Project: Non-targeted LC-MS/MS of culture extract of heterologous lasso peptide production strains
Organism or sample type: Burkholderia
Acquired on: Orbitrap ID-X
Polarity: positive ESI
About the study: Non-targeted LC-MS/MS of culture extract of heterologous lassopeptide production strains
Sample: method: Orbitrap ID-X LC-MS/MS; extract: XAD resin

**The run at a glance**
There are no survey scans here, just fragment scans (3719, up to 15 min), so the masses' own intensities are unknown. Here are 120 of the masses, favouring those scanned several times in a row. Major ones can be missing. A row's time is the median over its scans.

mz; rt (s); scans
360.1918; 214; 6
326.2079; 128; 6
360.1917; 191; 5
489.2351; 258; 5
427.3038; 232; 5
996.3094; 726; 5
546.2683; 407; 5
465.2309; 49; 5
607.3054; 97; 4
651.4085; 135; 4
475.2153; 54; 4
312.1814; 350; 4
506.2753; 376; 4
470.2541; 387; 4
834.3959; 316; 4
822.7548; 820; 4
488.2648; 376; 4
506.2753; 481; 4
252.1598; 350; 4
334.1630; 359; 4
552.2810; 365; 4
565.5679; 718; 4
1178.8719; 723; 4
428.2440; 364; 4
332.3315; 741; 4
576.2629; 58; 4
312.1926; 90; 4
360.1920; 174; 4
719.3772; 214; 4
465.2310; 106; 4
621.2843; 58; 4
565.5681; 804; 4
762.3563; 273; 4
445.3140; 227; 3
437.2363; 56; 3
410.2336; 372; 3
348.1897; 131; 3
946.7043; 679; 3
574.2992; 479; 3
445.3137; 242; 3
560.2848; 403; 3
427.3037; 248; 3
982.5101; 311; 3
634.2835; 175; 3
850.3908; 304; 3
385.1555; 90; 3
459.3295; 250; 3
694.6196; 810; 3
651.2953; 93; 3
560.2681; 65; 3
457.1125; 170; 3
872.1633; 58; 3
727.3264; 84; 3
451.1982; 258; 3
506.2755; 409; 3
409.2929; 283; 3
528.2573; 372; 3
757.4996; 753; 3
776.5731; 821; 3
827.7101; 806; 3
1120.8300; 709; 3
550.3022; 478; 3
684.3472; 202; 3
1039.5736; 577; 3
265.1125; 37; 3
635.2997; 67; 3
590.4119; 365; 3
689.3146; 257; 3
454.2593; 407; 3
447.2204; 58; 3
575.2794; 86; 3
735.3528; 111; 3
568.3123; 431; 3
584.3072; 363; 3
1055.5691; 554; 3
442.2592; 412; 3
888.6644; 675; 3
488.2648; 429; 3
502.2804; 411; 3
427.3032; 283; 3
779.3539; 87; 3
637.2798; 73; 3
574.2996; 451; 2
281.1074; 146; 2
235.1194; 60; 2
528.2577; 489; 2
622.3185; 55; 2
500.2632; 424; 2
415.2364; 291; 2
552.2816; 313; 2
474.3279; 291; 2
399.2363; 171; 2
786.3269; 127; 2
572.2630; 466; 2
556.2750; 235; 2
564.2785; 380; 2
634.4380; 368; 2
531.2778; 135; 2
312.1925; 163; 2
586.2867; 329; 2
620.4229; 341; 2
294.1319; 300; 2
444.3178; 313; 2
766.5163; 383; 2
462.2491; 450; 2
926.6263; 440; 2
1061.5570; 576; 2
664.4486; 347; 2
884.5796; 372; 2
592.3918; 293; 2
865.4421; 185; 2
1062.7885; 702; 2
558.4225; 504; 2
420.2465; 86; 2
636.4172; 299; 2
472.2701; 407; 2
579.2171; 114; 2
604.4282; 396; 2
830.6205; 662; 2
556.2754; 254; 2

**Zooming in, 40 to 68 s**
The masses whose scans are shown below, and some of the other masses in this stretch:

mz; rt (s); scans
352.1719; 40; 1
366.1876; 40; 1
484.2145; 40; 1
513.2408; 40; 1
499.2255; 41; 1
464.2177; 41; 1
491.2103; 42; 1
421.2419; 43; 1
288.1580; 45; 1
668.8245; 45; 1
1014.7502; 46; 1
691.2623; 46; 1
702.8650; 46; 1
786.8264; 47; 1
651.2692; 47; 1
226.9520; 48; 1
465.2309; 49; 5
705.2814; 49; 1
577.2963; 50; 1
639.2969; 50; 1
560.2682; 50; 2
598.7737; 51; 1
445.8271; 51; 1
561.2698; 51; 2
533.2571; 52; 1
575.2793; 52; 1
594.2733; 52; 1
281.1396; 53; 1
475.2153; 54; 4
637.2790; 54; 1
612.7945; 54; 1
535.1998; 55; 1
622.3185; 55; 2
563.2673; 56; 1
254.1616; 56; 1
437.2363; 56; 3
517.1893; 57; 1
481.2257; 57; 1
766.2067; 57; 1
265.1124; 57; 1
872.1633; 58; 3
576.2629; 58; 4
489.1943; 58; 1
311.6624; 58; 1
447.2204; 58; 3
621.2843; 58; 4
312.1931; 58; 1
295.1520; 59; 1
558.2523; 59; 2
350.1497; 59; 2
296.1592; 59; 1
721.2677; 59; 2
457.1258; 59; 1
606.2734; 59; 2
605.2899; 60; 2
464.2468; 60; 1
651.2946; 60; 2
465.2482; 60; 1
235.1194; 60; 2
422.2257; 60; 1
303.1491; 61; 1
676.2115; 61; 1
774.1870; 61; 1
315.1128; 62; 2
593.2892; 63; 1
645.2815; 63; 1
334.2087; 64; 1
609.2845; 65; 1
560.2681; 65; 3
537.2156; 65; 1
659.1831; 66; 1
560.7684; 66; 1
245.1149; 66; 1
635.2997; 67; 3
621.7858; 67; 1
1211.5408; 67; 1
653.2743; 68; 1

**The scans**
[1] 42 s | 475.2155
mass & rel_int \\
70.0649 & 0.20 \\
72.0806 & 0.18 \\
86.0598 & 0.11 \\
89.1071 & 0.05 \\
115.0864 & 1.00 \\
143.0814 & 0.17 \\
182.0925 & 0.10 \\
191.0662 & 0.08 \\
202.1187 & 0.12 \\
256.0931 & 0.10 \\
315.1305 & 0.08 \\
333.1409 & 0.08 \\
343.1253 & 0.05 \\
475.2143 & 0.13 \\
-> Ranked ion formulas (unconfirmed): C18H31N6O9+ 0.11. Fragments with one fitting formula: 143.0814 C6H11N2O2+, 115.0864 C5H11N2O+, 89.1071 C4H13N2+, 86.0598 C4H8NO+, 72.0806 C4H10N+, 70.0649 C4H8N+. Possible markers: 70.0649 (proline immonium).

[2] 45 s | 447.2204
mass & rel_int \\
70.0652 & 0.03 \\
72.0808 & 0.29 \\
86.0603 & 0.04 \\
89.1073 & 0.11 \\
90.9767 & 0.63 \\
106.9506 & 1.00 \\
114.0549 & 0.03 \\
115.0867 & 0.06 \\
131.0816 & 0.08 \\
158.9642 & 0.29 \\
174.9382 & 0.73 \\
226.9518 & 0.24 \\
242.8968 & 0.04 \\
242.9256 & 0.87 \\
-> Composition C17H31N6O8+; not identified further. This ion alone may not settle the call. Much of the strong signal is not assigned to this ion.

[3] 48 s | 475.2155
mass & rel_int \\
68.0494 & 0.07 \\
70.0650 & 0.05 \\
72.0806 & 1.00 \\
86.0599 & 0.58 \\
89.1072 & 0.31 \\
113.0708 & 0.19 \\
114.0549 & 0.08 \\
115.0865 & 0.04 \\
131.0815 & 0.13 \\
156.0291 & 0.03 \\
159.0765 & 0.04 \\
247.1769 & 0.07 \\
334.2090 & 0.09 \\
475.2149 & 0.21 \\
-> Tentative composition C18H31N6O9+. (p = 0.53).
Peaks:
m/z 475.2149 precursor
m/z 334.2090 C13H28N5O5+ loss of C5H3NO4
m/z 247.1769 C10H23N4O3+
m/z 131.0815 C5H11N2O2+
m/z 114.0549 C5H8NO2+
m/z 113.0708 C5H9N2O+
m/z 89.1072 C4H13N2+
m/z 86.0599 C4H8NO+
m/z 72.0806 C4H10N+
m/z 70.0650 C4H8N+
m/z 68.0494 C4H6N+

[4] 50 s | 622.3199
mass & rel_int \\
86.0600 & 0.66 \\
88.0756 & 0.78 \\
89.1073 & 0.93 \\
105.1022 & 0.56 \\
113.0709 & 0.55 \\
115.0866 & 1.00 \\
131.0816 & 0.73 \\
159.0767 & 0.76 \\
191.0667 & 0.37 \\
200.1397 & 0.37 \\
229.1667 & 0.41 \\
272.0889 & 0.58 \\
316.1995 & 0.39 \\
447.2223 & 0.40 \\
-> Ranked ion formulas (unconfirmed): C27H48N3O13+ 0.32. Fragments with one fitting formula: 159.0767 C6H11N2O3+, 131.0816 C5H11N2O2+, 115.0866 C5H11N2O+, 113.0709 C5H9N2O+, 105.1022 C4H13N2O+, 89.1073 C4H13N2+, 88.0756 C4H10NO+, 86.0600 C4H8NO+.

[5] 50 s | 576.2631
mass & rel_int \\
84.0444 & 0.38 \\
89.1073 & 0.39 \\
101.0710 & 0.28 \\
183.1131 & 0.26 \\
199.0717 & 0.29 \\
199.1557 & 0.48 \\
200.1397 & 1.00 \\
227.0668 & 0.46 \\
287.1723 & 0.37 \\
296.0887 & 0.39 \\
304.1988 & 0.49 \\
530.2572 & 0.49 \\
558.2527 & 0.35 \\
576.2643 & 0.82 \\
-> Likely formula C22H37N7O11 ([M+H]+, ion C22H38N7O11+). This scan alone may not settle the call. (p = 0.77).
Peaks:
m/z 576.2643 precursor
m/z 558.2527 C22H36N7O10+ loss of H2O
m/z 530.2572 C21H36N7O9+ loss of CH2O2
m/z 304.1988 C12H26N5O4+
m/z 287.1723 C12H23N4O4+
m/z 200.1397 C9H18N3O2+
m/z 199.1557 C9H19N4O+
m/z 199.0717 C8H11N2O4+
m/z 183.1131 C9H15N2O2+
m/z 101.0710 C4H9N2O+
m/z 89.1073 C4H13N2+
m/z 84.0444 C4H6NO+

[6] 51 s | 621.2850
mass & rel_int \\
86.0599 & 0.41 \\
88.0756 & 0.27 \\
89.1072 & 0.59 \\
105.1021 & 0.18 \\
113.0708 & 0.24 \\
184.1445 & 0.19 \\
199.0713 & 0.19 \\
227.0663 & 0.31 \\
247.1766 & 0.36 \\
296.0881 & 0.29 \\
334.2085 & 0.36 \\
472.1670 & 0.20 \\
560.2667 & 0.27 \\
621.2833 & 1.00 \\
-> Likely formula C23H40N8O12 ([M+H]+, ion C23H41N8O12+). (p = 0.95).
Peaks:
m/z 621.2833 precursor
m/z 560.2667 C22H38N7O10+ loss of CH3NO2
m/z 472.1670 C18H26N5O10+ loss of C5H15N3O2
m/z 334.2085 C13H28N5O5+
m/z 247.1766 C10H23N4O3+
m/z 227.0663 C9H11N2O5+
m/z 199.0713 C8H11N2O4+
m/z 184.1445 C9H18N3O+
m/z 113.0708 C5H9N2O+
m/z 105.1021 C4H13N2O+
m/z 89.1072 C4H13N2+
m/z 88.0756 C4H10NO+
m/z 86.0599 C4H8NO+

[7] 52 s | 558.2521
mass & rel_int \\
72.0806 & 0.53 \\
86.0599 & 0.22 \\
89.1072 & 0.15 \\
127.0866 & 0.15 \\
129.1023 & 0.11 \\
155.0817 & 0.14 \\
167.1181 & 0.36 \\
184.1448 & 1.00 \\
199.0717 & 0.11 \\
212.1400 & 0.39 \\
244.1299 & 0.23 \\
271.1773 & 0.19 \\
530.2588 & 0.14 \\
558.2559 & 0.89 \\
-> Appears at about the same time as scan 5, and together they fit one molecule, C22H37N7O11, as [M+H]+ there and [M+H-H2O]+ here. Without that clue: Ranked ion formulas (unconfirmed): C21H40N3O14+ 0.75. If right, neutral C21H39N3O14, [M+H]+. Under C21H40N3O14+: fragment formulas: 244.1299 C10H18N3O4+, 212.1400 C10H18N3O2+, 199.0717 C8H11N2O4+, 184.1448 C9H18N3O+, 167.1181 C9H15N2O+, 155.0817 C7H11N2O2+, 129.1023 C6H13N2O+, 127.0866 C6H11N2O+, 89.1072 C4H13N2+, 86.0599 C4H8NO+, 72.0806 C4H10N+.

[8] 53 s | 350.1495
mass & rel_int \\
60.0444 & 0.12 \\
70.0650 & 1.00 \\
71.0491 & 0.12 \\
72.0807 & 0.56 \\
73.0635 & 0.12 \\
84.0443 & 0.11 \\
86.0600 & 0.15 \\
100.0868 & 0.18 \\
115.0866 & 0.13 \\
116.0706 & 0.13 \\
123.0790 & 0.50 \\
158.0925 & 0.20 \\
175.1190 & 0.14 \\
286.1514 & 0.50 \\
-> Ranked ion formulas (unconfirmed): C12H24N5O5S+ 0.16. Fragments with one fitting formula: 158.0925 C6H12N3O2+, 116.0706 C5H10NO2+, 115.0866 C5H11N2O+, 100.0868 C4H10N3+, 86.0600 C4H8NO+, 84.0443 C4H6NO+, 72.0807 C4H10N+, 71.0491 C4H7O+, 70.0650 C4H8N+, 60.0444 C2H6NO+. Possible markers: 70.0650 (proline immonium).

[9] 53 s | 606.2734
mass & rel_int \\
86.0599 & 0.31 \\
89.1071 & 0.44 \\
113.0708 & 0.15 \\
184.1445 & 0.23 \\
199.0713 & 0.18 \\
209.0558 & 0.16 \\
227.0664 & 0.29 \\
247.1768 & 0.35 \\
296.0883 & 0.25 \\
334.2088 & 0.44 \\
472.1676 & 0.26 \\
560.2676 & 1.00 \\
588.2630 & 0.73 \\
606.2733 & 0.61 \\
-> Likely formula C23H39N7O12 ([M+H]+, ion C23H40N7O12+). (p = 0.82).
Peaks:
m/z 606.2733 precursor
m/z 588.2630 C23H38N7O11+ loss of H2O
m/z 560.2676 C22H38N7O10+ loss of CH2O2
m/z 472.1676 C18H26N5O10+ loss of C5H14N2O2
m/z 334.2088 C13H28N5O5+
m/z 247.1768 C10H23N4O3+
m/z 227.0664 C9H11N2O5+
m/z 209.0558 C9H9N2O4+
m/z 199.0713 C8H11N2O4+
m/z 184.1445 C9H18N3O+
m/z 113.0708 C5H9N2O+
m/z 89.1071 C4H13N2+
m/z 86.0599 C4H8NO+
Chance of each structure for C23H39N7O12 [M+H]+:
0.14 NCCCCNC(=O)C(CCCN(O)C=O)NC(=O)C(CO)NC(=O)C(NC(=O)C(CCC=O)NC=O)C(O)C(=O)O (in silico)
0.86 something else

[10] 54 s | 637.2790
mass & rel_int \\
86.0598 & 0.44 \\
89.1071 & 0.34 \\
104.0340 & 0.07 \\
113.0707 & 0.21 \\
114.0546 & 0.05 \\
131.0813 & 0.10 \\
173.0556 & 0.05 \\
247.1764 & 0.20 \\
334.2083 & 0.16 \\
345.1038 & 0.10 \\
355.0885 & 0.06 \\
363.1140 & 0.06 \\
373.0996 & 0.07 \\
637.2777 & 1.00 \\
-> Tentatively Malleobactin A, NCCCCNC(=O)C(CCCN(O)C=O)NC(=O)C(CO)NC(=O)C(NC(=O)C(CCC[N+](=O)[O-])NC=O)C(O)C(=O)O or a related isomer (C23H40N8O13, [M+H]+). (p = 0.52). Likely class: Carboxylic acids and derivatives.
Peaks:
m/z 637.2777 precursor
m/z 373.0996 C13H17N4O9+
m/z 334.2083 C13H28N5O5+
m/z 247.1764 C10H23N4O3+
m/z 173.0556 C6H9N2O4+
m/z 131.0813 C5H11N2O2+
m/z 114.0546 C5H8NO2+
m/z 113.0707 C5H9N2O+
m/z 104.0340 C3H6NO3+
m/z 89.1071 C4H13N2+
m/z 86.0598 C4H8NO+
Chance of each structure for C23H40N8O13 [M+H]+:
0.37 Malleobactin A, NCCCCNC(=O)C(CCCN(O)C=O)NC(=O)C(CO)NC(=O)C(NC(=O)C(CCC[N+](=O)[O-])NC=O)C(O)C(=O)O
0.63 something else

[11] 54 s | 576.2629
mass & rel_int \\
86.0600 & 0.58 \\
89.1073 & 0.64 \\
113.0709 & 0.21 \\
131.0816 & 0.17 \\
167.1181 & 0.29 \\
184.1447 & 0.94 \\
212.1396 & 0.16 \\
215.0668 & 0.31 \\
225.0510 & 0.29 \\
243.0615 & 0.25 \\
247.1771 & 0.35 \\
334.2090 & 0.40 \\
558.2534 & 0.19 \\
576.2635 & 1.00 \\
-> Likely formula C22H37N7O11 ([M+H]+, ion C22H38N7O11+). This scan alone may not settle the call. (p = 0.77).
Peaks:
m/z 576.2635 precursor
m/z 558.2534 C22H36N7O10+ loss of H2O
m/z 334.2090 C13H28N5O5+
m/z 247.1771 C10H23N4O3+
m/z 243.0615 C9H11N2O6+
m/z 225.0510 C9H9N2O5+
m/z 212.1396 C10H18N3O2+
m/z 184.1447 C9H18N3O+
m/z 167.1181 C9H15N2O+
m/z 131.0816 C5H11N2O2+
m/z 113.0709 C5H9N2O+
m/z 89.1073 C4H13N2+
m/z 86.0600 C4H8NO+

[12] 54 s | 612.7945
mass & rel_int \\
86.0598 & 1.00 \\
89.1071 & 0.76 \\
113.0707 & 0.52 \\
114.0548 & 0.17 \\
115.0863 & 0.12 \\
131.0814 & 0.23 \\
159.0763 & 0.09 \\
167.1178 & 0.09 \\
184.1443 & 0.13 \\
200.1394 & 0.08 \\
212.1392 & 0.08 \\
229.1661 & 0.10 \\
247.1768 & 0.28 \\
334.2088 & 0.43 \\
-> Fragments with one fitting formula: 167.1178 C9H15N2O+, 159.0763 C6H11N2O3+, 131.0814 C5H11N2O2+, 115.0863 C5H11N2O+, 114.0548 C5H8NO2+, 113.0707 C5H9N2O+, 89.1071 C4H13N2+, 86.0598 C4H8NO+.

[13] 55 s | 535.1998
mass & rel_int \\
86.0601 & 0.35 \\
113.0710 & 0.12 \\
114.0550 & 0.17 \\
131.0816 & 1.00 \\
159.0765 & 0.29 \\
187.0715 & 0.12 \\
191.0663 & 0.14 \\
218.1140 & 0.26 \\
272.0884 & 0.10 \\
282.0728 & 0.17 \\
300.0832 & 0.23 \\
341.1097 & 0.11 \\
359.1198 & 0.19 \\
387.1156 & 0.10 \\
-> Likely formula C19H30N6O12 ([M+H]+, ion C19H31N6O12+). (p = 0.91).
Peaks:
m/z 387.1156 C14H19N4O9+ loss of C5H12N2O3
m/z 341.1097 C13H17N4O7+ loss of C6H14N2O5
m/z 300.0832 C11H14N3O7+
m/z 282.0728 C11H12N3O6+
m/z 272.0884 C10H14N3O6+
m/z 218.1140 C8H16N3O4+
m/z 191.0663 C6H11N2O5+
m/z 187.0715 C7H11N2O4+
m/z 159.0765 C6H11N2O3+
m/z 131.0816 C5H11N2O2+
m/z 114.0550 C5H8NO2+
m/z 113.0710 C5H9N2O+
m/z 86.0601 C4H8NO+
Chance of each structure for C19H30N6O12 [M+H]+:
0.16 O=CNC(CCCN(O)C=O)C(=O)NC(C(=O)NC(CO)C(=O)NC1CCCN(O)C1=O)C(O)C(=O)O (in silico)
0.84 something else

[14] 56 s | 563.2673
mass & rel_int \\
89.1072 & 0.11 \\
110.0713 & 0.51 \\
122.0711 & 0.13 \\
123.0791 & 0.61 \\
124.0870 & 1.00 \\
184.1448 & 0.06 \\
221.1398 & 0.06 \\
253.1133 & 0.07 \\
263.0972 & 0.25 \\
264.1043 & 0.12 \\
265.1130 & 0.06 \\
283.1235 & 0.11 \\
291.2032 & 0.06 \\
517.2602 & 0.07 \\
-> Fragments with one fitting formula: 124.0870 C6H10N3+, 122.0711 C6H8N3+, 110.0713 C5H8N3+, 89.1072 C4H13N2+. Possible markers: 110.0713 (histidine immonium).

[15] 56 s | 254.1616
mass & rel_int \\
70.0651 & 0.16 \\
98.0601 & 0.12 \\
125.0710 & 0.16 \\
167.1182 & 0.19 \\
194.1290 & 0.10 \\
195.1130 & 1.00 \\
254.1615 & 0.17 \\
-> Tentatively Verpacamide A, NC(N)=NCCCC1NC(=O)C2CCCN2C1=O or a related isomer (C11H19N5O2, [M+H]+). (p = 0.60). Likely class: Carboxylic acids and derivatives.
Peaks:
m/z 254.1615 precursor
m/z 195.1130 C10H15N2O2+ loss of CH5N3
m/z 194.1290 C10H16N3O+ loss of CH4N2O
m/z 167.1182 C9H15N2O+ loss of C2H5N3O
m/z 125.0710 C6H9N2O+ loss of C5H11N3O
m/z 98.0601 C5H8NO+ loss of C6H12N4O
m/z 70.0651 C4H8N+ loss of C7H12N4O2

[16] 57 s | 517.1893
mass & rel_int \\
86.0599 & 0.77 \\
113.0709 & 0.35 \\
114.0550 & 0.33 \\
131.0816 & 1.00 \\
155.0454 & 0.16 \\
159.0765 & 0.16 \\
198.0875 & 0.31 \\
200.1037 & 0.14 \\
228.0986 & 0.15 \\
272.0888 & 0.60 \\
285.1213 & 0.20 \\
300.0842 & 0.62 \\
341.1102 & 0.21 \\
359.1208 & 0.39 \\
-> Elutes with scan 13, and together they fit one molecule, C19H30N6O12, as [M+H]+ there and [M+H-H2O]+ here. The ion is then C19H29N6O11+.
Peaks:
m/z 359.1208 C13H19N4O8+ loss of C6H10N2O3
m/z 341.1102 C13H17N4O7+ loss of C6H12N2O4
m/z 300.0842 C13H16O8+•
m/z 272.0888 C10H14N3O6+
m/z 228.0986 C9H14N3O4+
m/z 200.1037 C8H14N3O3+
m/z 198.0875 C8H12N3O3+
m/z 159.0765 C6H11N2O3+
m/z 155.0454 C6H7N2O3+
m/z 131.0816 C5H11N2O2+
m/z 114.0550 C5H8NO2+
m/z 113.0709 C5H9N2O+
m/z 86.0599 C4H8NO+

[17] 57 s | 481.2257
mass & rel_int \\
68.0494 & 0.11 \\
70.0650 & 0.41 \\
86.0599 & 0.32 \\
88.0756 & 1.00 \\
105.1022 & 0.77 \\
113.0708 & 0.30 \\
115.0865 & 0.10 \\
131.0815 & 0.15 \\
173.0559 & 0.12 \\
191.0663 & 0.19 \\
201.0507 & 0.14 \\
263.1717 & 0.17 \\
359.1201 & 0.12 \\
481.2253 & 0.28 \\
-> Ranked ion formulas (unconfirmed): C17H33N6O10+ 0.12. Fragments with one fitting formula: 173.0559 C6H9N2O4+, 131.0815 C5H11N2O2+, 115.0865 C5H11N2O+, 113.0708 C5H9N2O+, 105.1022 C4H13N2O+, 88.0756 C4H10NO+, 86.0599 C4H8NO+, 70.0650 C4H8N+, 68.0494 C4H6N+. Possible markers: 70.0650 (proline immonium).

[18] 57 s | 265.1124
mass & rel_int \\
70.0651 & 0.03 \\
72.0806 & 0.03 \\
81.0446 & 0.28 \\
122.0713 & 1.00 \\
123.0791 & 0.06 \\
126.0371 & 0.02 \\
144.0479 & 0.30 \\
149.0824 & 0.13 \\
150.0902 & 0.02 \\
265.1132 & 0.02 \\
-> Putatively Thiamine (C12H17N4OS, [M]+): Cc1ncc(C[n+]2csc(CCO)c2C)c(=N)[nH]1. (Organoheterocyclic compounds / Diazines).
Peaks:
m/z 265.1132 precursor
m/z 144.0479 C6H10NOS+ loss of C6H7N3
m/z 126.0371 C6H8NS+ loss of C6H9N3O
m/z 122.0713 C6H8N3+ from *Cc1cnc(C)[nH]c1=N
m/z 81.0446 C4H5N2+ loss of C8H12N2OS

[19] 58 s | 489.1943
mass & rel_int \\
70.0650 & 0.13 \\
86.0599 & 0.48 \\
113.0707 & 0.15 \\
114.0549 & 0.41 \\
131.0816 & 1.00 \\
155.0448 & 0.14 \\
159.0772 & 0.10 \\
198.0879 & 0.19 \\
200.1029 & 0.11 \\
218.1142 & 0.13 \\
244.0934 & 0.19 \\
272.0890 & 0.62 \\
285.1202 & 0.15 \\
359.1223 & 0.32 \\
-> Ranked ion formulas (unconfirmed): C18H29N6O10+ 0.08. Fragments with one fitting formula: 155.0448 C6H7N2O3+, 131.0816 C5H11N2O2+, 114.0549 C5H8NO2+, 113.0707 C5H9N2O+, 86.0599 C4H8NO+, 70.0650 C4H8N+.

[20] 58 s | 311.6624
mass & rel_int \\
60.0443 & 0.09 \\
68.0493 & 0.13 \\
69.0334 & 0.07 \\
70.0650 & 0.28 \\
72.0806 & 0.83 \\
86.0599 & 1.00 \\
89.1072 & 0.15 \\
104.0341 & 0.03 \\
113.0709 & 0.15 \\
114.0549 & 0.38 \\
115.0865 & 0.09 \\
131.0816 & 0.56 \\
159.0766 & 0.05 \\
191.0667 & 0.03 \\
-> Fragments with one fitting formula: 89.1072 C4H13N2+, 86.0599 C4H8NO+, 72.0806 C4H10N+, 70.0650 C4H8N+, 69.0334 C4H5O+, 68.0493 C4H6N+, 60.0443 C2H6NO+. Possible markers: 70.0650 (proline immonium).

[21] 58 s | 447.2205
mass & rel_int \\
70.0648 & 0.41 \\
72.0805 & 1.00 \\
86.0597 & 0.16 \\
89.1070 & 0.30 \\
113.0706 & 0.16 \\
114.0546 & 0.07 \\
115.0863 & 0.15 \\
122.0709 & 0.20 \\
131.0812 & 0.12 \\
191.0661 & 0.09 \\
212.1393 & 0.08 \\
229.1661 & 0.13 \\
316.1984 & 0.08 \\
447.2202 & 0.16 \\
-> Ranked ion formulas (unconfirmed): C17H31N6O8+ 0.17. Fragments with one fitting formula: 131.0812 C5H11N2O2+, 122.0709 C6H8N3+, 115.0863 C5H11N2O+, 114.0546 C5H8NO2+, 113.0706 C5H9N2O+, 89.1070 C4H13N2+, 86.0597 C4H8NO+, 72.0805 C4H10N+, 70.0648 C4H8N+. Possible markers: 70.0648 (proline immonium).

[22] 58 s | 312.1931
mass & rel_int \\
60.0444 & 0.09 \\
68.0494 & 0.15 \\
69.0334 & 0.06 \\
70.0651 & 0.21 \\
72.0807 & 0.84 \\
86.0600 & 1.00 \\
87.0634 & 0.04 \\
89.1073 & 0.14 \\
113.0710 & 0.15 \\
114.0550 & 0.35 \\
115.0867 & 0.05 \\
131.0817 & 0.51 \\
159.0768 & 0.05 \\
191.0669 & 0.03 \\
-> Tentatively Val-pro-pro, CC(C)C(N)C(=O)N1CCCC1C(=O)N1CCCC1C(=O)O or a related isomer (C15H25N3O4, [M+H]+). (p = 0.65). Likely class: Polypeptides.
Peaks:
m/z 159.0768 C6H11N2O3+ loss of C9H15NO
m/z 131.0817 C5H11N2O2+ loss of C10H15NO2
m/z 115.0867 C5H11N2O+ loss of C10H15NO3
m/z 114.0550 C5H8NO2+ loss of C10H18N2O2
m/z 113.0710 C5H9N2O+ loss of C10H17NO3
m/z 89.1073 C4H13N2+
m/z 86.0600 C4H8NO+
m/z 72.0807 C4H10N+
m/z 70.0651 C4H8N+
m/z 69.0334 C4H5O+
m/z 68.0494 C4H6N+
m/z 60.0444 C2H6NO+

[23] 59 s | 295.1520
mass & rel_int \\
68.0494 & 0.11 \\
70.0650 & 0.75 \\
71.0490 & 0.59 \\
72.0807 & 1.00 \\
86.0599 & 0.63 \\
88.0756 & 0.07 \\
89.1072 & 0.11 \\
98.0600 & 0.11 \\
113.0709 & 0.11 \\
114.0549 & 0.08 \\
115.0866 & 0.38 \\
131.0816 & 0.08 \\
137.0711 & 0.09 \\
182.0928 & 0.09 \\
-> Ranked ion formulas (unconfirmed): C12H19N6O3+ 0.31. Fragments with one fitting formula: 137.0711 C7H9N2O+, 131.0816 C5H11N2O2+, 115.0866 C5H11N2O+, 114.0549 C5H8NO2+, 113.0709 C5H9N2O+, 98.0600 C5H8NO+, 89.1072 C4H13N2+, 88.0756 C4H10NO+, 86.0599 C4H8NO+, 72.0807 C4H10N+, 71.0490 C4H7O+, 70.0650 C4H8N+, 68.0494 C4H6N+. Possible markers: 70.0650 (proline immonium).

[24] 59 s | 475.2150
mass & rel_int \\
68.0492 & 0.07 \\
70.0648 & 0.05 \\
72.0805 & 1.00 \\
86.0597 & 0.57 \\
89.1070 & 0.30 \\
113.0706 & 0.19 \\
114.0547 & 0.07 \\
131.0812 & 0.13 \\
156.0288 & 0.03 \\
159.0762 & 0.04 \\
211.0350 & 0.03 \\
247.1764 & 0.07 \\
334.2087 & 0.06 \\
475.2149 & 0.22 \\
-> Tentative composition C18H31N6O9+. (p = 0.53).
Peaks:
m/z 475.2149 precursor
m/z 334.2087 C13H28N5O5+ loss of C5H3NO4
m/z 247.1764 C10H23N4O3+
m/z 131.0812 C5H11N2O2+
m/z 114.0547 C5H8NO2+
m/z 113.0706 C5H9N2O+
m/z 89.1070 C4H13N2+
m/z 86.0597 C4H8NO+
m/z 72.0805 C4H10N+
m/z 70.0648 C4H8N+
m/z 68.0492 C4H6N+

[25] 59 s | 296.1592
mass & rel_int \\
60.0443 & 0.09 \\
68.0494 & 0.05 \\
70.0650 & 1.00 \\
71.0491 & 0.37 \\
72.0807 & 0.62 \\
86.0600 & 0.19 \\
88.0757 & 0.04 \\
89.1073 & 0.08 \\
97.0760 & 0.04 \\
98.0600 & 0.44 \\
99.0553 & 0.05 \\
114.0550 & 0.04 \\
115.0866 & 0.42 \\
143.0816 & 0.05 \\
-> Fragments with one fitting formula: 115.0866 C5H11N2O+, 99.0553 C4H7N2O+, 98.0600 C5H8NO+, 89.1073 C4H13N2+, 86.0600 C4H8NO+, 72.0807 C4H10N+, 71.0491 C4H7O+, 70.0650 C4H8N+, 68.0494 C4H6N+, 60.0443 C2H6NO+. Possible markers: 70.0650 (proline immonium).

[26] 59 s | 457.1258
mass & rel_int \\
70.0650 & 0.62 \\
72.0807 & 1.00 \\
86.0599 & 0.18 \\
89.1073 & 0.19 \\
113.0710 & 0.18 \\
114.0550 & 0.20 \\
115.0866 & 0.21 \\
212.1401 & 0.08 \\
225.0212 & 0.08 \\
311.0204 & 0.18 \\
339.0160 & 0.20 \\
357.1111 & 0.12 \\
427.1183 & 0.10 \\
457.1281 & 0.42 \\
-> Fragments with one fitting formula: 115.0866 C5H11N2O+, 114.0550 C5H8NO2+, 113.0710 C5H9N2O+, 89.1073 C4H13N2+, 86.0599 C4H8NO+, 72.0807 C4H10N+, 70.0650 C4H8N+. Possible markers: 70.0650 (proline immonium).

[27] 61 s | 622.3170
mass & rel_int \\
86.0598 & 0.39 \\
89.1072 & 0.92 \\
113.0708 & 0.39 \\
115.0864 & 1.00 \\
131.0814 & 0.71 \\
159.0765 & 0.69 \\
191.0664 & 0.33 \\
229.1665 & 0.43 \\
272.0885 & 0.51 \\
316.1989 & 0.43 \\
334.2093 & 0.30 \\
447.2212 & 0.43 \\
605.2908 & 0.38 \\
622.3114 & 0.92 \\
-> Ranked ion formulas (unconfirmed): C31H48N3O8S+ 0.53; C23H44N9O11+ 0.31. Under C31H48N3O8S+: peaks explained: 605.2908 C31H45N2O8S+, 447.2212 C25H35O5S+, 272.0885 C10H14N3O6+, 191.0664 C6H11N2O5+, 159.0765 C6H11N2O3+, 131.0814 C5H11N2O2+, 115.0864 C5H11N2O+, 113.0708 C5H9N2O+, 89.1072 C4H13N2+, 86.0598 C4H8NO+. Neutral losses: NH3 to 605.2908.

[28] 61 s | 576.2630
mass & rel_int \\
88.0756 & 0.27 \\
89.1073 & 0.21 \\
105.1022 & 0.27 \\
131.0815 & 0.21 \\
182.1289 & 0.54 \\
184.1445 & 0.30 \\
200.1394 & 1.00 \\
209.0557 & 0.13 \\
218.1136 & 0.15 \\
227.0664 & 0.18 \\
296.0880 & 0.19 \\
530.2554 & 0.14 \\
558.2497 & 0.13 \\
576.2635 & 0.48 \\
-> Likely formula C22H37N7O11 ([M+H]+, ion C22H38N7O11+). This scan alone may not settle the call. (p = 0.70).
Peaks:
m/z 576.2635 precursor
m/z 558.2497 C22H36N7O10+ loss of H2O
m/z 530.2554 C21H36N7O9+ loss of CH2O2
m/z 227.0664 C9H11N2O5+
m/z 218.1136 C8H16N3O4+
m/z 209.0557 C9H9N2O4+
m/z 200.1394 C9H18N3O2+
m/z 184.1445 C9H18N3O+
m/z 182.1289 C9H16N3O+
m/z 131.0815 C5H11N2O2+
m/z 105.1022 C4H13N2O+
m/z 89.1073 C4H13N2+
m/z 88.0756 C4H10NO+

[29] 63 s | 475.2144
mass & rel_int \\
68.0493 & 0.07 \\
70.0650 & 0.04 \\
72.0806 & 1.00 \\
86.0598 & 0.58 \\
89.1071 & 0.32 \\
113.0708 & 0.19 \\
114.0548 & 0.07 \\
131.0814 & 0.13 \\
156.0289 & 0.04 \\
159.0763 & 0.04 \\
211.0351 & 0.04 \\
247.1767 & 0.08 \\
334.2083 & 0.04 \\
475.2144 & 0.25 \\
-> Tentative composition C18H31N6O9+. (p = 0.53).
Peaks:
m/z 475.2144 precursor
m/z 334.2083 C13H28N5O5+ loss of C5H3NO4
m/z 247.1767 C10H23N4O3+
m/z 159.0763 C6H11N2O3+
m/z 131.0814 C5H11N2O2+
m/z 114.0548 C5H8NO2+
m/z 113.0708 C5H9N2O+
m/z 89.1071 C4H13N2+
m/z 86.0598 C4H8NO+
m/z 72.0806 C4H10N+
m/z 68.0493 C4H6N+

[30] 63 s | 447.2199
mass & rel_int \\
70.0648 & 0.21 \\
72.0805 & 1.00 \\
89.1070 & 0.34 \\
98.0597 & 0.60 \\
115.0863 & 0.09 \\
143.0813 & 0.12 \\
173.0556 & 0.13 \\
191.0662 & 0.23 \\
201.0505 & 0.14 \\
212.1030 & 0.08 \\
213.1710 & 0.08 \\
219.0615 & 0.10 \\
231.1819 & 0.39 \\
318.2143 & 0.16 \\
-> Fragments with one fitting formula: 173.0556 C6H9N2O4+, 143.0813 C6H11N2O2+, 115.0863 C5H11N2O+, 89.1070 C4H13N2+, 72.0805 C4H10N+, 70.0648 C4H8N+. Possible markers: 70.0648 (proline immonium).

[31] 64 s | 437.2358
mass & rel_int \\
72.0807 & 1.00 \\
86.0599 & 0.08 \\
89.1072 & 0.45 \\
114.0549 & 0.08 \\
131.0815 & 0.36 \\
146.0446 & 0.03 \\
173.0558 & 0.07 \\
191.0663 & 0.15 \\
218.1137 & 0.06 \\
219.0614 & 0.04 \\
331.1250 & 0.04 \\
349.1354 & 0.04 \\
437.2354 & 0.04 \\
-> Likely formula C16H32N6O8 ([M+H]+, ion C16H33N6O8+). (p = 0.95).
Peaks:
m/z 437.2354 precursor
m/z 349.1354 C12H21N4O8+ loss of C4H12N2
m/z 219.0614 C7H11N2O6+
m/z 218.1137 C8H16N3O4+
m/z 191.0663 C6H11N2O5+
m/z 173.0558 C6H9N2O4+
m/z 131.0815 C5H11N2O2+
m/z 114.0549 C5H8NO2+
m/z 89.1072 C4H13N2+
m/z 86.0599 C4H8NO+
m/z 72.0807 C4H10N+

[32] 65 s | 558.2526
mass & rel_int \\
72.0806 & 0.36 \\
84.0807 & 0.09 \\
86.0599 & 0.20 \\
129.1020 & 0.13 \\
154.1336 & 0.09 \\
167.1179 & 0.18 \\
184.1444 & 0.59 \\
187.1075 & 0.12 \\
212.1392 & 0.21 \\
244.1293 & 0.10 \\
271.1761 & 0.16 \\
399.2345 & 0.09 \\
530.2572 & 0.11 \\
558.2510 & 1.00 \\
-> This mass peaks at the same time as that of scan 5, and the two masses fit one molecule, C22H37N7O11, as [M+H]+ there and [M+H-H2O]+ here. The ion is then C22H36N7O10+.
Peaks:
m/z 558.2510 precursor
m/z 530.2572 C21H36N7O9+ loss of CO
m/z 271.1761 C12H23N4O3+
m/z 244.1293 C10H18N3O4+
m/z 212.1392 C10H18N3O2+
m/z 187.1075 C8H15N2O3+
m/z 184.1444 C9H18N3O+
m/z 167.1179 C9H15N2O+
m/z 154.1336 C8H16N3+
m/z 129.1020 C6H13N2O+
m/z 86.0599 C4H8NO+
m/z 84.0807 C5H10N+
m/z 72.0806 C4H10N+

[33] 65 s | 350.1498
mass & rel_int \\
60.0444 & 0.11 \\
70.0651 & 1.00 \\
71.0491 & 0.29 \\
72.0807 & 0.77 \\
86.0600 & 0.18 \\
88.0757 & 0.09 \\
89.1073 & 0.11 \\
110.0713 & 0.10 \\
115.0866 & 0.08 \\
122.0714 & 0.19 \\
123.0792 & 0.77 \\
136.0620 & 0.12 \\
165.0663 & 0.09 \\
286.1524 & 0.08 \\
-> Comes out with scan 22, and the two masses fit one molecule, C15H25N3O4, as [M+H]+ there and [M+K]+ here. Going by this scan only: Ranked ion formulas (unconfirmed): C12H24N5O5S+ 0.26. Fragments with one fitting formula: 136.0620 C5H6N5+, 122.0714 C6H8N3+, 115.0866 C5H11N2O+, 110.0713 C5H8N3+, 89.1073 C4H13N2+, 88.0757 C4H10NO+, 86.0600 C4H8NO+, 72.0807 C4H10N+, 71.0491 C4H7O+, 70.0651 C4H8N+, 60.0444 C2H6NO+. Possible markers: 70.0651 (proline immonium).

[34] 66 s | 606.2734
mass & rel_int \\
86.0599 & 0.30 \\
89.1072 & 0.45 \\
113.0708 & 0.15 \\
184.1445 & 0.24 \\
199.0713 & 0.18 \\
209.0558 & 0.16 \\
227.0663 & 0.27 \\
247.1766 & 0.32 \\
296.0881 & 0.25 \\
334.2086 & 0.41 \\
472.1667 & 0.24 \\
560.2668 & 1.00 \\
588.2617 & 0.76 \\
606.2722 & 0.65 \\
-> Likely formula C23H39N7O12 ([M+H]+, ion C23H40N7O12+). (p = 0.82).
Peaks:
m/z 606.2722 precursor
m/z 588.2617 C23H38N7O11+ loss of H2O
m/z 560.2668 C22H38N7O10+ loss of CH2O2
m/z 472.1667 C18H26N5O10+ loss of C5H14N2O2
m/z 334.2086 C13H28N5O5+
m/z 247.1766 C10H23N4O3+
m/z 227.0663 C9H11N2O5+
m/z 209.0558 C9H9N2O4+
m/z 199.0713 C8H11N2O4+
m/z 184.1445 C9H18N3O+
m/z 113.0708 C5H9N2O+
m/z 89.1072 C4H13N2+
m/z 86.0599 C4H8NO+
Chance of each structure for C23H39N7O12 [M+H]+:
0.14 NCCCCNC(=O)C(CCCN(O)C=O)NC(=O)C(CO)NC(=O)C(NC(=O)C(CCC=O)NC=O)C(O)C(=O)O (in silico)
0.86 something else

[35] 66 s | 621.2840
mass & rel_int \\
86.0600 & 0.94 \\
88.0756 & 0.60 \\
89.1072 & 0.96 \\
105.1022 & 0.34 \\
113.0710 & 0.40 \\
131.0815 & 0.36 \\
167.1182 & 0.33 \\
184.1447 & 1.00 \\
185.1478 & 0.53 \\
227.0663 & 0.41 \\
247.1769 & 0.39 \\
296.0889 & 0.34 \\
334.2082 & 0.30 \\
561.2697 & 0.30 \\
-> Likely formula C23H40N8O12 ([M+H]+, ion C23H41N8O12+). (p = 0.90).
Peaks:
m/z 334.2082 C13H28N5O5+
m/z 247.1769 C10H23N4O3+
m/z 227.0663 C9H11N2O5+
m/z 184.1447 C9H18N3O+
m/z 167.1182 C9H15N2O+
m/z 131.0815 C5H11N2O2+
m/z 113.0710 C5H9N2O+
m/z 105.1022 C4H13N2O+
m/z 89.1072 C4H13N2+
m/z 88.0756 C4H10NO+
m/z 86.0600 C4H8NO+

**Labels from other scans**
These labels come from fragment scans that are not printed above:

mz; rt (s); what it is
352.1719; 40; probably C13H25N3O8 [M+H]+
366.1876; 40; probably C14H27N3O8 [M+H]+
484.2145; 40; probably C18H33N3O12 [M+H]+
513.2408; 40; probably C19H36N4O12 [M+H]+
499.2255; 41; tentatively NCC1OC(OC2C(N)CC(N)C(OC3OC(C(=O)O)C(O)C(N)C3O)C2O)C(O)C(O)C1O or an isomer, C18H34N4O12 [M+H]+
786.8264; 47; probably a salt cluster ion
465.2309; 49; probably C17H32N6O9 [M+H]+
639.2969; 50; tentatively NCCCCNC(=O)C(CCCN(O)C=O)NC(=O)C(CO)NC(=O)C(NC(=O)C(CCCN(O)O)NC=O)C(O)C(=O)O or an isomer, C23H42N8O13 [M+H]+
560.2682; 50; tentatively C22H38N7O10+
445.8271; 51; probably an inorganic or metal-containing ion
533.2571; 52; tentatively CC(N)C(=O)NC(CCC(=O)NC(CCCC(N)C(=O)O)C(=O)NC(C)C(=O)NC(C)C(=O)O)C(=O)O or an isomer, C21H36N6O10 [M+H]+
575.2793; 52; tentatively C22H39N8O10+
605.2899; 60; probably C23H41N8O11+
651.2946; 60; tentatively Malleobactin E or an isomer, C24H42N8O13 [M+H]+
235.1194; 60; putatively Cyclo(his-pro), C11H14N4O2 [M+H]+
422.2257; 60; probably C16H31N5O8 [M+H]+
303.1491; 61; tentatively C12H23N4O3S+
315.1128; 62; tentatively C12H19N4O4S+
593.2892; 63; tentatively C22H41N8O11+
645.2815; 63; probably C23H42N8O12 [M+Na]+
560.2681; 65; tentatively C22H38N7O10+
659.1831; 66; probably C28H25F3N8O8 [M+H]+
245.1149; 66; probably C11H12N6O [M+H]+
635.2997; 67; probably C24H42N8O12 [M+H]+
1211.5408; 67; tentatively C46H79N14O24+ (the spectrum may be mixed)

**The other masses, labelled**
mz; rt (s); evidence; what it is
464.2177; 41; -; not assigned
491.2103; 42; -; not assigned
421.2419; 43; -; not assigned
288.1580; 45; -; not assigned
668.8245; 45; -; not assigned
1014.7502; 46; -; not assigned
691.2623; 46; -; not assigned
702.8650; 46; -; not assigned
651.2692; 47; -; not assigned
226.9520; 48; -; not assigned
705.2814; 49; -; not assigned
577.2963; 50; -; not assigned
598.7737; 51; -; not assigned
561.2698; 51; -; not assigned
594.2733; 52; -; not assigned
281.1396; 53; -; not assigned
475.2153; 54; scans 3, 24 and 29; tentatively C18H31N6O9+
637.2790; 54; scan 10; tentatively Malleobactin A or an isomer, C23H40N8O13 [M+H]+
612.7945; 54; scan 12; not assigned
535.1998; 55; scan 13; probably C19H30N6O12 [M+H]+
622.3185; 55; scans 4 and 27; not assigned
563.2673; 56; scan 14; not assigned
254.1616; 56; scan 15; tentatively Verpacamide A or an isomer, C11H19N5O2 [M+H]+
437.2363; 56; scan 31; probably C16H32N6O8 [M+H]+
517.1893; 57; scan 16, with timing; probably [M+H-H2O]+ of the molecule that gives 535.1998 (C19H30N6O12)
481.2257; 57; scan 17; not assigned
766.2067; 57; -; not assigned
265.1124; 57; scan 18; putatively Thiamine, C12H17N4OS [M]+
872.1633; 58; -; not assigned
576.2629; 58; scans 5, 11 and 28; probably C22H37N7O11 [M+H]+
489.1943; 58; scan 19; not assigned
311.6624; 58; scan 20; not assigned
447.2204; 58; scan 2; probably C17H31N6O8+ (the spectrum may be mixed)
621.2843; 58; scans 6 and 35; probably C23H40N8O12 [M+H]+
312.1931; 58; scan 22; tentatively Val-pro-pro or an isomer, C15H25N3O4 [M+H]+
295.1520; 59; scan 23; not assigned
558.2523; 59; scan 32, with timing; probably [M+H-H2O]+ of the molecule that gives 576.2629 (C22H37N7O11)
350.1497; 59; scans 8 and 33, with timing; probably [M+K]+ of the molecule that gives 312.1931 (tentatively Val-pro-pro or an isomer)
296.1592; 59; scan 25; not assigned
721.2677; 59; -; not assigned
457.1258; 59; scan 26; not assigned
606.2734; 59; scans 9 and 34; probably C23H39N7O12 [M+H]+
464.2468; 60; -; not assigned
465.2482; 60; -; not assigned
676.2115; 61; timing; probably [M+NH4]+ of the molecule that gives 659.1831 (C28H25F3N8O8)
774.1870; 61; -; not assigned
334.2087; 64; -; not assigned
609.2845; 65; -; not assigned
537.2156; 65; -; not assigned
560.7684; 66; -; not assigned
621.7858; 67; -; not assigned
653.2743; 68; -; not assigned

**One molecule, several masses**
- At 55 s, 2 masses probably come from one molecule, C19H30N6O12: 535.1998 [M+H]+ and 517.1893 [M+H-H2O]+.
- At 58 s, 2 masses probably come from one molecule, C22H37N7O11: 576.2629 [M+H]+ and 558.2523 [M+H-H2O]+.
- At 58 s, 2 masses probably come from one molecule, tentatively Val-pro-pro or an isomer (C15H25N3O4): 312.1931 [M+H]+ and 350.1497 [M+K]+.
- At 66 s, 2 masses probably come from one molecule, C28H25F3N8O8: 659.1831 [M+H]+ and 676.2115 [M+NH4]+.